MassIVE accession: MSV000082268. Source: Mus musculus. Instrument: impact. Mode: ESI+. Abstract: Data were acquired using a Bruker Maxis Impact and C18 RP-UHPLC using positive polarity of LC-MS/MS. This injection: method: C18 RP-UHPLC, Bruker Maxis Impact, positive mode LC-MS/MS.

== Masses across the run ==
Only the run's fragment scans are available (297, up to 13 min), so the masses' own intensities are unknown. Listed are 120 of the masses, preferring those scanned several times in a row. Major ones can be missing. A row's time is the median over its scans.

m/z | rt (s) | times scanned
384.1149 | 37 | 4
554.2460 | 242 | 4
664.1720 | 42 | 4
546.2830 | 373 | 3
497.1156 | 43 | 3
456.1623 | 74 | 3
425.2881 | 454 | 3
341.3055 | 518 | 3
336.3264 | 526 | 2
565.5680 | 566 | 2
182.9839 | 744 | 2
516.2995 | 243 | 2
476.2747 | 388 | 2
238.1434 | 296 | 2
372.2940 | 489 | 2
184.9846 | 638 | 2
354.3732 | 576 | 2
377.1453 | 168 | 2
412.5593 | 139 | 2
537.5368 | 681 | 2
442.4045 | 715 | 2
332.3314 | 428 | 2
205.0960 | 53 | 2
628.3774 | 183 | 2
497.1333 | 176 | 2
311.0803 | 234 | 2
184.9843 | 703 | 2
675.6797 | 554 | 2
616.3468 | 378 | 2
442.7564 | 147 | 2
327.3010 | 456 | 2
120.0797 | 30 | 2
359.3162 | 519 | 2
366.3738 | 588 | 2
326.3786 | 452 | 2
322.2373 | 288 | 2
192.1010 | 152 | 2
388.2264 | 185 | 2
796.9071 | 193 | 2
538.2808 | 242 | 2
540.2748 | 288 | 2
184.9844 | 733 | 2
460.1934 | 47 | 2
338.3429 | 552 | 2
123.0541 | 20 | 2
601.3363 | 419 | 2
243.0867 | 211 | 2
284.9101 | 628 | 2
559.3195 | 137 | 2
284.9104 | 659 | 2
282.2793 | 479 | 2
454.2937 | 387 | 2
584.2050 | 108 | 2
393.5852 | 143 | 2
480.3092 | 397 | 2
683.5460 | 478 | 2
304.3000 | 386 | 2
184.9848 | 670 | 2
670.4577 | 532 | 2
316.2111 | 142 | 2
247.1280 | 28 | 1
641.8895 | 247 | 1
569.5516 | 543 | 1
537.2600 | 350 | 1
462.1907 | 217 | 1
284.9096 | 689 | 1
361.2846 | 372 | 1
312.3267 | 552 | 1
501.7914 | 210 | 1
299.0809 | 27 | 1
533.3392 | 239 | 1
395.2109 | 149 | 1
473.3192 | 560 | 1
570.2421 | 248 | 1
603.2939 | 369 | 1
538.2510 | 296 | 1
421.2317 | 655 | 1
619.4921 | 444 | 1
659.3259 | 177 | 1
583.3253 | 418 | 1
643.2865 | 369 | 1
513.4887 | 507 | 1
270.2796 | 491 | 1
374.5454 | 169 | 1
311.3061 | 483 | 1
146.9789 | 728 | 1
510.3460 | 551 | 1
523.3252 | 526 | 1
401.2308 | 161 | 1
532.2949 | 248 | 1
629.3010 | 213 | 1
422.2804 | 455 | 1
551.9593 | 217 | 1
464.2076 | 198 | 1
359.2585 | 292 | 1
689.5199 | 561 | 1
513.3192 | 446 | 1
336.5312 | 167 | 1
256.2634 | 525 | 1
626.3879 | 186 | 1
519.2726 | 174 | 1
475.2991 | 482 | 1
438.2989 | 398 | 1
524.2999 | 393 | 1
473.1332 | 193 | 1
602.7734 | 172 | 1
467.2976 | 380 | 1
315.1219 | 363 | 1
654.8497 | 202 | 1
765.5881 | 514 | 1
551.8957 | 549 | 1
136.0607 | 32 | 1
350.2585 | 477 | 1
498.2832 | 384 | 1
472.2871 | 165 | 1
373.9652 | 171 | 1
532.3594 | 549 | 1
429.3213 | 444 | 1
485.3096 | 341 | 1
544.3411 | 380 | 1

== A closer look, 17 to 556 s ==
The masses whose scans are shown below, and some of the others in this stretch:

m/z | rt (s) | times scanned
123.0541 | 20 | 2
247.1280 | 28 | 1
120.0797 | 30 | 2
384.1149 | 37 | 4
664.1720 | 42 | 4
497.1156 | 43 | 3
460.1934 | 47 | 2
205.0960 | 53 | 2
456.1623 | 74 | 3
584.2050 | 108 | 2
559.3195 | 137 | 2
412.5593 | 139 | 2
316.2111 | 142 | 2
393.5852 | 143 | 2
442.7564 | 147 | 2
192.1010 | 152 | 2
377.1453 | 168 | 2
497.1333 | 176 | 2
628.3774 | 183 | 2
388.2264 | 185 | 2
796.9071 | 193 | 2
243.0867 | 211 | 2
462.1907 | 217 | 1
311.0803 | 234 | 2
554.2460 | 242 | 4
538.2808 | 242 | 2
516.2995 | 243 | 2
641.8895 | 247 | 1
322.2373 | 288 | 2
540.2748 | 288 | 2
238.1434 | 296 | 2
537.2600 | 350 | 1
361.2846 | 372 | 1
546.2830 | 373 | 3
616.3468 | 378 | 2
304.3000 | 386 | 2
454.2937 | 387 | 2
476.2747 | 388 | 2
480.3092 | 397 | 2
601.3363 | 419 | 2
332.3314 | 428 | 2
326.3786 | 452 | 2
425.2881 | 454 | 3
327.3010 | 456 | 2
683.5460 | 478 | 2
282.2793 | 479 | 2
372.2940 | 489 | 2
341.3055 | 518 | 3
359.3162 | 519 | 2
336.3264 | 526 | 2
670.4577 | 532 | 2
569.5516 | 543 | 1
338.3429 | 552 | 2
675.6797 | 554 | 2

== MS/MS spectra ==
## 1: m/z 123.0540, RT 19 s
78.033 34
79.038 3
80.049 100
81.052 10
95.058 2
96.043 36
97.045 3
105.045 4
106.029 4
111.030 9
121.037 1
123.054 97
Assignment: Neutral losses: HCN to 96.043, CH3NO to 78.033. Fragments with one fitting formula: 80.049 C5H6N+, 78.033 C5H4N+. No confident formula. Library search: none.

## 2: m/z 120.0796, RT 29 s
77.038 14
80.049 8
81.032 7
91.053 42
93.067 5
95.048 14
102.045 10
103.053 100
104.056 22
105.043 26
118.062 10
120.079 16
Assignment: Neutral losses: NH3 to 103.053. Fragments with one fitting formula: 103.053 C8H7+, 80.049 C5H6N+, 77.038 C6H5+. No confident formula. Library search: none.

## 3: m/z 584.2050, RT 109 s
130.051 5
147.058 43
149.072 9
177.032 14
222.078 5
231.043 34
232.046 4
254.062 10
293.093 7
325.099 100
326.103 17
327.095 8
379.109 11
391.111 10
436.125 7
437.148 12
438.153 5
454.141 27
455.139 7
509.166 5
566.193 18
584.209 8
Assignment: Tentative composition C21H38N5O10S2+. Confidence 0.52.
Assigned peaks: m/z 566.193 C21H36N5O9S2+ loss of H2O; m/z 147.058 C5H11N2OS+

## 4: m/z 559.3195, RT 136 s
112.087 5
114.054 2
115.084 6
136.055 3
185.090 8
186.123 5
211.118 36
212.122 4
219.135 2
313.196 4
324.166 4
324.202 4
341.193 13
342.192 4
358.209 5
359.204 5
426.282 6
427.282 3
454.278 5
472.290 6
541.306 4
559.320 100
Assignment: Likely formula C23H42N8O8 ([M+H]+, ion C23H43N8O8+). Confidence 0.74.
Assigned peaks: m/z 559.320 C23H43N8O8+ precursor; m/z 541.306 C23H41N8O7+ loss of H2O; m/z 358.209 C20H28N3O3+; m/z 324.202 C15H26N5O3+; m/z 211.118 C9H15N4O2+; m/z 186.123 C8H16N3O2+; m/z 185.090 C8H13N2O3+; m/z 114.054 C5H8NO2+; m/z 112.087 C5H10N3+

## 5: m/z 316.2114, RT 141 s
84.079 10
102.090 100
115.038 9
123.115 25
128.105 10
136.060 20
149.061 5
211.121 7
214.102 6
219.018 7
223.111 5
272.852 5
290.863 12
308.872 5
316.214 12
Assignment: Tentative composition C16H30NO5+. Confidence 0.51.
Assigned peaks: m/z 316.214 C16H30NO5+ precursor; m/z 136.060 C4H10NO4+ loss of C12H20O; m/z 128.105 C7H14NO+ loss of C9H16O4; m/z 123.115 C9H15+ loss of C7H15NO5; m/z 115.038 C5H7O3+; m/z 102.090 C5H12NO+

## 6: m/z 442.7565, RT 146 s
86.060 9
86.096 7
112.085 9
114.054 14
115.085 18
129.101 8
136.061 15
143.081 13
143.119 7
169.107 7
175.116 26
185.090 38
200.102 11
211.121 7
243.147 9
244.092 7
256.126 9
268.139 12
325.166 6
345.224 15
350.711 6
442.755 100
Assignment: Fragments with one fitting formula: 114.054 C5H8NO2+, 86.096 C5H12N+, 86.060 C4H8NO+. Commonly read as 86.096 (leucine or isoleucine immonium), though other structures fit. No confident formula. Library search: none.

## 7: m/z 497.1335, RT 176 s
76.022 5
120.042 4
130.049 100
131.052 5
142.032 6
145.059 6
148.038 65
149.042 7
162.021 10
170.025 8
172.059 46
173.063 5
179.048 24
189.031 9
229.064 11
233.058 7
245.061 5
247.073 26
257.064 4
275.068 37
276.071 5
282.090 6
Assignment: Likely formula C20H24N4O9S ([M+H]+, ion C20H25N4O9S+). Confidence 0.80. Class: Carboxylic acids and derivatives.
Assigned peaks: m/z 172.059 C7H10NO4+; m/z 170.025 C7H8NO2S+; m/z 162.021 C5H8NO3S+; m/z 148.038 C8H6NO2+; m/z 142.032 C6H8NOS+; m/z 130.049 C5H8NO3+; m/z 76.022 C2H6NS+
Ranked candidates for C20H24N4O9S [M+H]+: 10% CC(=O)NC(CCC(=O)NC(CSC(=O)c1ccccc1NC=O)C(=O)NCC(=O)O)C(=O)O (in silico); 90% none of these

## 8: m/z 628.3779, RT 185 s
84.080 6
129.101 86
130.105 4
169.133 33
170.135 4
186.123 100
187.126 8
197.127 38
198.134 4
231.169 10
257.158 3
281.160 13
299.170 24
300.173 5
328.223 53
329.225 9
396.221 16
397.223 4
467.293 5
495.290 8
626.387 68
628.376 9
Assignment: Likely formula C27H49N9O8 ([M+H]+, ion C27H50N9O8+). A better scan would help confirm this. Confidence 0.75.
Assigned peaks: m/z 628.376 C27H50N9O8+ precursor; m/z 495.290 C23H39N6O6+ loss of C4H11N3O2; m/z 396.221 C18H30N5O5+; m/z 281.160 C13H21N4O3+; m/z 231.169 C11H23N2O3+; m/z 197.127 C10H17N2O2+; m/z 186.123 C8H16N3O2+; m/z 169.133 C9H17N2O+; m/z 129.101 C6H13N2O+; m/z 84.080 C5H10N+

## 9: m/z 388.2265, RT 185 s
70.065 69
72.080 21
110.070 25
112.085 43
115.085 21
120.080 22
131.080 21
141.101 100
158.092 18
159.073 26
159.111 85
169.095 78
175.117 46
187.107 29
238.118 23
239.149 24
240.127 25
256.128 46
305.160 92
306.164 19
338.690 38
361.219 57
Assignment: Fragments with one fitting formula: 131.080 C5H11N2O2+, 120.080 C8H10N+, 115.085 C5H11N2O+, 112.085 C5H10N3+, 110.070 C5H8N3+, 72.080 C4H10N+, 70.065 C4H8N+. Commonly read as 120.080 (phenylalanine immonium), 110.070 (histidine immonium), 70.065 (proline immonium), though other structures fit. No confident formula. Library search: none.

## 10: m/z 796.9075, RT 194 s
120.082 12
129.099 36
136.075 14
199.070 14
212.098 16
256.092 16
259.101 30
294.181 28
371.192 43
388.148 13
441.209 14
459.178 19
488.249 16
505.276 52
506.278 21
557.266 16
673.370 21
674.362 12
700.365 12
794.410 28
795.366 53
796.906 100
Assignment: Fragments with one fitting formula: 136.075 C8H10NO+. Commonly read as 136.075 (tyrosine immonium), though other structures fit. No confident formula. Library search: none.

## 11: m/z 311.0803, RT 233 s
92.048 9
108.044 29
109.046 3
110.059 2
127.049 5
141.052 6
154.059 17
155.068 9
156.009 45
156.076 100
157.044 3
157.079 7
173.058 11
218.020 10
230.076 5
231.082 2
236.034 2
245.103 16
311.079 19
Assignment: Likely Sulfadimethoxine, COc1cc(NS(=O)(=O)c2ccc(N)cc2)nc(OC)n1 (C12H14N4O4S, [M+H]+). Confidence 0.79. Class: Benzene and substituted derivatives.
Assigned peaks: m/z 311.079 C12H15N4O4S+ precursor; m/z 245.103 C12H13N4O2+ loss of H2O2S; m/z 156.076 C6H10N3O2+ loss of C6H5NO2S; m/z 154.059 C6H8N3O2+ loss of C6H7NO2S; m/z 127.049 C5H7N2O2+ loss of C7H8N2O2S; m/z 108.044 C6H6NO+; m/z 92.048 C6H6N+
Ranked candidates for C12H14N4O4S [M+H]+: 79% Sulfadimethoxine, COc1cc(NS(=O)(=O)c2ccc(N)cc2)nc(OC)n1; 9% sulphamoprine, COc1cc(OC)nc(NS(=O)(=O)c2ccc(N)cc2)n1; 5% Sulfadoxine, COc1ncnc(NS(=O)(=O)c2ccc(N)cc2)c1OC; 7% none of these

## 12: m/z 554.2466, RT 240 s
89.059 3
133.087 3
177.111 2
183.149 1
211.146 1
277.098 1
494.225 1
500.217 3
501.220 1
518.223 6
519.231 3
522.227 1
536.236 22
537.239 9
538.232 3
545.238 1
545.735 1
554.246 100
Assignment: Neutral losses: 2 H2O to 518.223. Fragments with one fitting formula: 89.059 C4H9O2+. Formula candidates: C27H37N3NaO8+ 0.32. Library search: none.

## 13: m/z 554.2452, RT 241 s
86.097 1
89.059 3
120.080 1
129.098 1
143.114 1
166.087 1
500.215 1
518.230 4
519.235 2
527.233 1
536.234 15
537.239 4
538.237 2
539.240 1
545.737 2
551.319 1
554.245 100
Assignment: Fragments with one fitting formula: 120.080 C8H10N+, 89.059 C4H9O2+. Commonly read as 89.059 (polyethylene glycol unit), though other structures fit. No confident formula. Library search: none.

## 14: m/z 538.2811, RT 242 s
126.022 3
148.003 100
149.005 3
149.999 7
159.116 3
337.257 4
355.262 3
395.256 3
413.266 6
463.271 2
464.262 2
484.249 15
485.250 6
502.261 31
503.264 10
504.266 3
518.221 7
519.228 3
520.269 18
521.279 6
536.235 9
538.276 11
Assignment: Likely formula C26H45NO7S ([M+Na]+, ion C26H45NNaO7S+). Confidence 0.98. Class: Steroids and steroid derivatives.
Assigned peaks: m/z 538.276 C26H45NNaO7S+ precursor; m/z 520.269 C26H43NNaO6S+ loss of H2O; m/z 337.257 C17H37O6+

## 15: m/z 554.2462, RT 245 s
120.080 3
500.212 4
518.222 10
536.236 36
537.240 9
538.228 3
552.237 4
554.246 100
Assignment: Neutral losses: 2 H2O to 518.222, 3 H2O to 500.212. Fragments with one fitting formula: 120.080 C8H10N+. No confident formula. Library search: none.

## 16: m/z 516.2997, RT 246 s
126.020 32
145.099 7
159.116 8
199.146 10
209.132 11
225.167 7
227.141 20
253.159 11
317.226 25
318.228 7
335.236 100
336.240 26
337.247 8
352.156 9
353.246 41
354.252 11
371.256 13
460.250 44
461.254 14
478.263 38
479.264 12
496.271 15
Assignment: Elutes with scan 14, and together they fit one molecule, C26H45NO7S, as [M+Na]+ there and [M+H]+ here. The ion is then C26H46NO7S+.
Assigned peaks: m/z 371.256 C24H35O3+; m/z 353.246 C24H33O2+; m/z 317.226 C21H33S+ loss of C5H13NO7; m/z 253.159 C15H25OS+; m/z 227.141 C16H19O+; m/z 225.167 C14H25S+; m/z 209.132 C16H17+; m/z 159.116 C12H15+

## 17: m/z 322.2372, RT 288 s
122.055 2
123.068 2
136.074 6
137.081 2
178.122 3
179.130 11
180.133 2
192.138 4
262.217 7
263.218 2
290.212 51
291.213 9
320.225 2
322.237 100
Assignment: Composition C19H32NO3+; not identified further. A better scan would help confirm this.

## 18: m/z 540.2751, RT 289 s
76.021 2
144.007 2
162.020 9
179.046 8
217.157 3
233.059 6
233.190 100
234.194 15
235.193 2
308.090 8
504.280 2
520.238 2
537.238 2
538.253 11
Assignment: Tentative composition C26H42N3O7S+. Confidence 0.78. Class: Carboxylic acids and derivatives.
Assigned peaks: m/z 308.090 C10H18N3O6S+; m/z 233.190 C16H25O+

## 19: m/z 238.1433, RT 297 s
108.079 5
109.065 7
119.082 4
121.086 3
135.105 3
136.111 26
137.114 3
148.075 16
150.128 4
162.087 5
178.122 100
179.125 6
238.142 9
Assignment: Likely formula C13H19NO3 ([M+H]+, ion C13H20NO3+). Confidence 0.85.
Assigned peaks: m/z 238.142 C13H20NO3+ precursor; m/z 178.122 C11H16NO+ loss of C2H4O2; m/z 148.075 C9H10NO+ loss of C4H10O2; m/z 136.111 C9H14N+ loss of C4H6O3; m/z 109.065 C7H9O+ loss of C6H11NO2

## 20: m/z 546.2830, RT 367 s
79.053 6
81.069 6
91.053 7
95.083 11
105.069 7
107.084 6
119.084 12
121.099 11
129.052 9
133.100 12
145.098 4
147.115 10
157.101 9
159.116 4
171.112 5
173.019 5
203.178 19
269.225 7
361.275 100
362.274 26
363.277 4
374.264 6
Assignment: Composition C26H45NO9P+; not identified further.

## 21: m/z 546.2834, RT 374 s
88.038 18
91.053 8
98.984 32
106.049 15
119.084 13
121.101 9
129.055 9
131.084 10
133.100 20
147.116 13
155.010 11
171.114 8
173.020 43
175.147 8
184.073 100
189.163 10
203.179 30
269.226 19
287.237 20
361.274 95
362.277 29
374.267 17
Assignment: A weak lead: LPS 20:4, C26H44NO9P, [M+H]+. Confidence 0.58.
Assigned peaks: m/z 374.267 C23H36NO3+ loss of C3H9O6P; m/z 361.274 C23H37O3+ loss of C3H8NO6P; m/z 269.226 C20H29+; m/z 203.179 C15H23+; m/z 189.163 C14H21+; m/z 184.073 C5H15NO4P+; m/z 175.147 C13H19+; m/z 173.020 C3H10O6P+; m/z 155.010 C3H8O5P+; m/z 147.116 C11H15+; m/z 133.100 C10H13+; m/z 131.084 C10H11+; m/z 121.101 C9H13+; m/z 119.084 C9H11+; m/z 106.049 C3H8NO3+; m/z 98.984 H4O4P+; m/z 91.053 C7H7+; m/z 88.038 C3H6NO2+

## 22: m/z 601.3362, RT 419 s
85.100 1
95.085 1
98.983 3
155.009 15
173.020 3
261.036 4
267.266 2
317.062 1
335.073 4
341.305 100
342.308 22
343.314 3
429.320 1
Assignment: Probably LPI 18:0, C27H53O12P, as [M+H]+. Confidence 0.78.
Assigned peaks: m/z 341.305 C21H41O3+; m/z 335.073 C9H20O11P+; m/z 155.009 C3H8O5P+

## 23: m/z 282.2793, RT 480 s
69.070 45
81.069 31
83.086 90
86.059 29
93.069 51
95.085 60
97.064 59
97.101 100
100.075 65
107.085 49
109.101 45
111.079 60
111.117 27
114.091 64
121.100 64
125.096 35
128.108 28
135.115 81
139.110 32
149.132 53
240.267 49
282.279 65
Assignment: A weak lead: FA 18:1 amide, C18H35NO, [M+H]+. Confidence 0.51.
Assigned peaks: m/z 282.279 C18H36NO+ precursor; m/z 240.267 C16H34N+ loss of C2H2O; m/z 149.132 C11H17+; m/z 139.110 C9H15O+ loss of C9H21N; m/z 135.115 C10H15+; m/z 125.096 C8H13O+ loss of C10H23N; m/z 121.100 C9H13+; m/z 114.091 C6H12NO+ loss of C12H24; m/z 111.117 C8H15+ loss of C10H21NO; m/z 111.079 C7H11O+ loss of C11H25N; m/z 109.101 C8H13+ loss of C10H23NO; m/z 107.085 C8H11+; m/z 100.075 C5H10NO+ loss of C13H26; m/z 97.101 C7H13+ loss of C11H23NO; m/z 97.064 C6H9O+ loss of C12H27N; m/z 95.085 C7H11+ loss of C11H25NO; m/z 93.069 C7H9+; m/z 86.059 C4H8NO+ loss of C14H28; m/z 83.086 C6H11+ loss of C12H25NO; m/z 81.069 C6H9+; m/z 69.070 C5H9+

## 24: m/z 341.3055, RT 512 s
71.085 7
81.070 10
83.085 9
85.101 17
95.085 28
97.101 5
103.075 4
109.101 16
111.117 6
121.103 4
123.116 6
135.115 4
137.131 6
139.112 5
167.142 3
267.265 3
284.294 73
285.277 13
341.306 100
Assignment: Fragments with one fitting formula: 137.131 C10H17+, 135.115 C10H15+, 123.116 C9H15+, 111.117 C8H15+, 109.101 C8H13+, 97.101 C7H13+, 95.085 C7H11+, 85.101 C6H13+, 83.085 C6H11+, 81.070 C6H9+, 71.085 C5H11+. No confident formula. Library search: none.

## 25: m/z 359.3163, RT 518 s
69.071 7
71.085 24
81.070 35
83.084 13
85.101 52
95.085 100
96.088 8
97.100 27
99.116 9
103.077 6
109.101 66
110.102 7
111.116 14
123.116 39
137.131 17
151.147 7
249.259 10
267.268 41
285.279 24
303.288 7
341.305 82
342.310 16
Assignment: MG 18:0, C21H42O4, [M+H]+ (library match). The spectrum gives chain length, not branching or attachment site.
Assigned peaks: m/z 341.305 C21H41O3+ loss of H2O; m/z 285.279 C18H37O2+ loss of C3H6O2; m/z 267.268 C18H35O+ loss of C3H8O3; m/z 151.147 C11H19+; m/z 137.131 C10H17+; m/z 123.116 C9H15+; m/z 111.116 C8H15+; m/z 109.101 C8H13+; m/z 99.116 C7H15+; m/z 97.100 C7H13+; m/z 95.085 C7H11+; m/z 85.101 C6H13+; m/z 83.084 C6H11+; m/z 81.070 C6H9+; m/z 71.085 C5H11+

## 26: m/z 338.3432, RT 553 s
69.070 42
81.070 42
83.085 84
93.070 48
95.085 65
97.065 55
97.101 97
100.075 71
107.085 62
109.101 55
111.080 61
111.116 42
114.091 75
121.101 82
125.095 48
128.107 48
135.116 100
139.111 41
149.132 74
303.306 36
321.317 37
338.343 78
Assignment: FA 22:1 amide, C22H43NO, [M+H]+ (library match). Compound class: fatty acid amide.
Assigned peaks: m/z 338.343 C22H44NO+ precursor; m/z 149.132 C11H17+; m/z 139.111 C9H15O+ loss of C13H29N; m/z 135.116 C10H15+; m/z 128.107 C7H14NO+; m/z 125.095 C8H13O+; m/z 121.101 C9H13+; m/z 114.091 C6H12NO+; m/z 111.116 C8H15+; m/z 111.080 C7H11O+; m/z 109.101 C8H13+; m/z 107.085 C8H11+; m/z 100.075 C5H10NO+; m/z 97.101 C7H13+; m/z 97.065 C6H9O+; m/z 95.085 C7H11+; m/z 93.070 C7H9+; m/z 83.085 C6H11+; m/z 81.070 C6H9+; m/z 69.070 C5H9+

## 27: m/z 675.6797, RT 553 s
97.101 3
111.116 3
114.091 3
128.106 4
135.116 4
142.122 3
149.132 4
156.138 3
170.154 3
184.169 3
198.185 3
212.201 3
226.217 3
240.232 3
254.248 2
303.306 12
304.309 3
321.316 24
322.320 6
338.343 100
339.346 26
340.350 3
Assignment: Elutes with scan 26, and the two masses fit one molecule, C22H43NO, as [M+H]+ there and [2M+H]+ here. That would make the ion C44H87N2O2+.

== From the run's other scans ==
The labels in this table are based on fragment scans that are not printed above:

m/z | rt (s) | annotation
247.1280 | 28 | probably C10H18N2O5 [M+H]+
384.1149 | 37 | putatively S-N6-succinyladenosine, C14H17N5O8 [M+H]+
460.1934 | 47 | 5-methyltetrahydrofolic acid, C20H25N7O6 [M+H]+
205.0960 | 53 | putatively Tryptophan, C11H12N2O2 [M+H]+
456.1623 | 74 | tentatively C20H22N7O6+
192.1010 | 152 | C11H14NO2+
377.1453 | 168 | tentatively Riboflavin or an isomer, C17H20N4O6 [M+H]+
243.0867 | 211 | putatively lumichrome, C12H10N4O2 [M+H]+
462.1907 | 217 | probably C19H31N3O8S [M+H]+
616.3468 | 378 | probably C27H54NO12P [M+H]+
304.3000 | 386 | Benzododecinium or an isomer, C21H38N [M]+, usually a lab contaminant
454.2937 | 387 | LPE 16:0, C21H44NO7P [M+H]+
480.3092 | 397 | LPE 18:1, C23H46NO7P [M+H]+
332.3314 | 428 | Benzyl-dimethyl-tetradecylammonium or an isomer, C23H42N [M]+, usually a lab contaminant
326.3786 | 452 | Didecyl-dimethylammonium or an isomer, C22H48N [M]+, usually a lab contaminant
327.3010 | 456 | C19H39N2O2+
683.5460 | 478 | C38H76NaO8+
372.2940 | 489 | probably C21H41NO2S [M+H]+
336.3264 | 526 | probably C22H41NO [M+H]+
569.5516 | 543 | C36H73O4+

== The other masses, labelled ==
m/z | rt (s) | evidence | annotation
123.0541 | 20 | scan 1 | unknown
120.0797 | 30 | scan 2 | unknown
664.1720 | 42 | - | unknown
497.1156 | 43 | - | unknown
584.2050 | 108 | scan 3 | tentatively C21H38N5O10S2+
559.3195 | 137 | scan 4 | probably C23H42N8O8 [M+H]+
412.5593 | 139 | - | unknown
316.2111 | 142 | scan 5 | tentatively C16H30NO5+
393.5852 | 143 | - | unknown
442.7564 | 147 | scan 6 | unknown
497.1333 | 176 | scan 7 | probably C20H24N4O9S [M+H]+
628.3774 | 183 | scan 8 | probably C27H49N9O8 [M+H]+
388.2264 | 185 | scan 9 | unknown
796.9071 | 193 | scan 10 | unknown
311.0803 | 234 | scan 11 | likely Sulfadimethoxine, C12H14N4O4S [M+H]+, often an added standard
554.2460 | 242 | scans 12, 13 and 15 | unknown
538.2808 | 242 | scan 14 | probably C26H45NO7S [M+Na]+
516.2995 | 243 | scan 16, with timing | probably [M+H]+ of the molecule that gives 538.2808 (C26H45NO7S)
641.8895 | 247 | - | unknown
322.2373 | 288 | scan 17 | probably C19H32NO3+
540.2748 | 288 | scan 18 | tentatively C26H42N3O7S+
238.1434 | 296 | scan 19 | probably C13H19NO3 [M+H]+
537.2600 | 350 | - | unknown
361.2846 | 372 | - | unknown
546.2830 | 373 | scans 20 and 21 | tentatively LPS 20:4, C26H44NO9P [M+H]+
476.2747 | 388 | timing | probably [M+Na]+ of the molecule that gives 454.2937 (LPE 16:0)
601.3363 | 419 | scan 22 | likely LPI 18:0, C27H53O12P [M+H]+
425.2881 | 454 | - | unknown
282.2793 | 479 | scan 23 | tentatively FA 18:1 amide, C18H35NO [M+H]+, usually a lab contaminant
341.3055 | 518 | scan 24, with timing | probably [M+H-H2O]+ of the molecule that gives 359.3162 (putatively MG 18:0)
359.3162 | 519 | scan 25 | putatively MG 18:0, C21H42O4 [M+H]+
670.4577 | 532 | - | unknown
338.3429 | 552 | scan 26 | putatively FA 22:1 amide, C22H43NO [M+H]+, usually a lab contaminant
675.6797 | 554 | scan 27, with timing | probably [2M+H]+ of the molecule that gives 338.3429 (putatively FA 22:1 amide), usually a lab contaminant

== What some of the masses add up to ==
- At 242 s, 2 masses probably come from one molecule, C26H45NO7S: 538.2808 [M+Na]+ and 516.2995 [M+H]+.
- At 387 s, 2 masses probably come from one molecule, LPE 16:0 (C21H44NO7P): 454.2937 [M+H]+ and 476.2747 [M+Na]+.
- At 519 s, 2 masses probably come from one molecule, putatively MG 18:0 (C21H42O4): 359.3162 [M+H]+ and 341.3055 [M+H-H2O]+.
- At 552 s, 2 masses probably come from one molecule, putatively FA 22:1 amide (C22H43NO), usually a lab contaminant: 338.3429 [M+H]+ and 675.6797 [2M+H]+.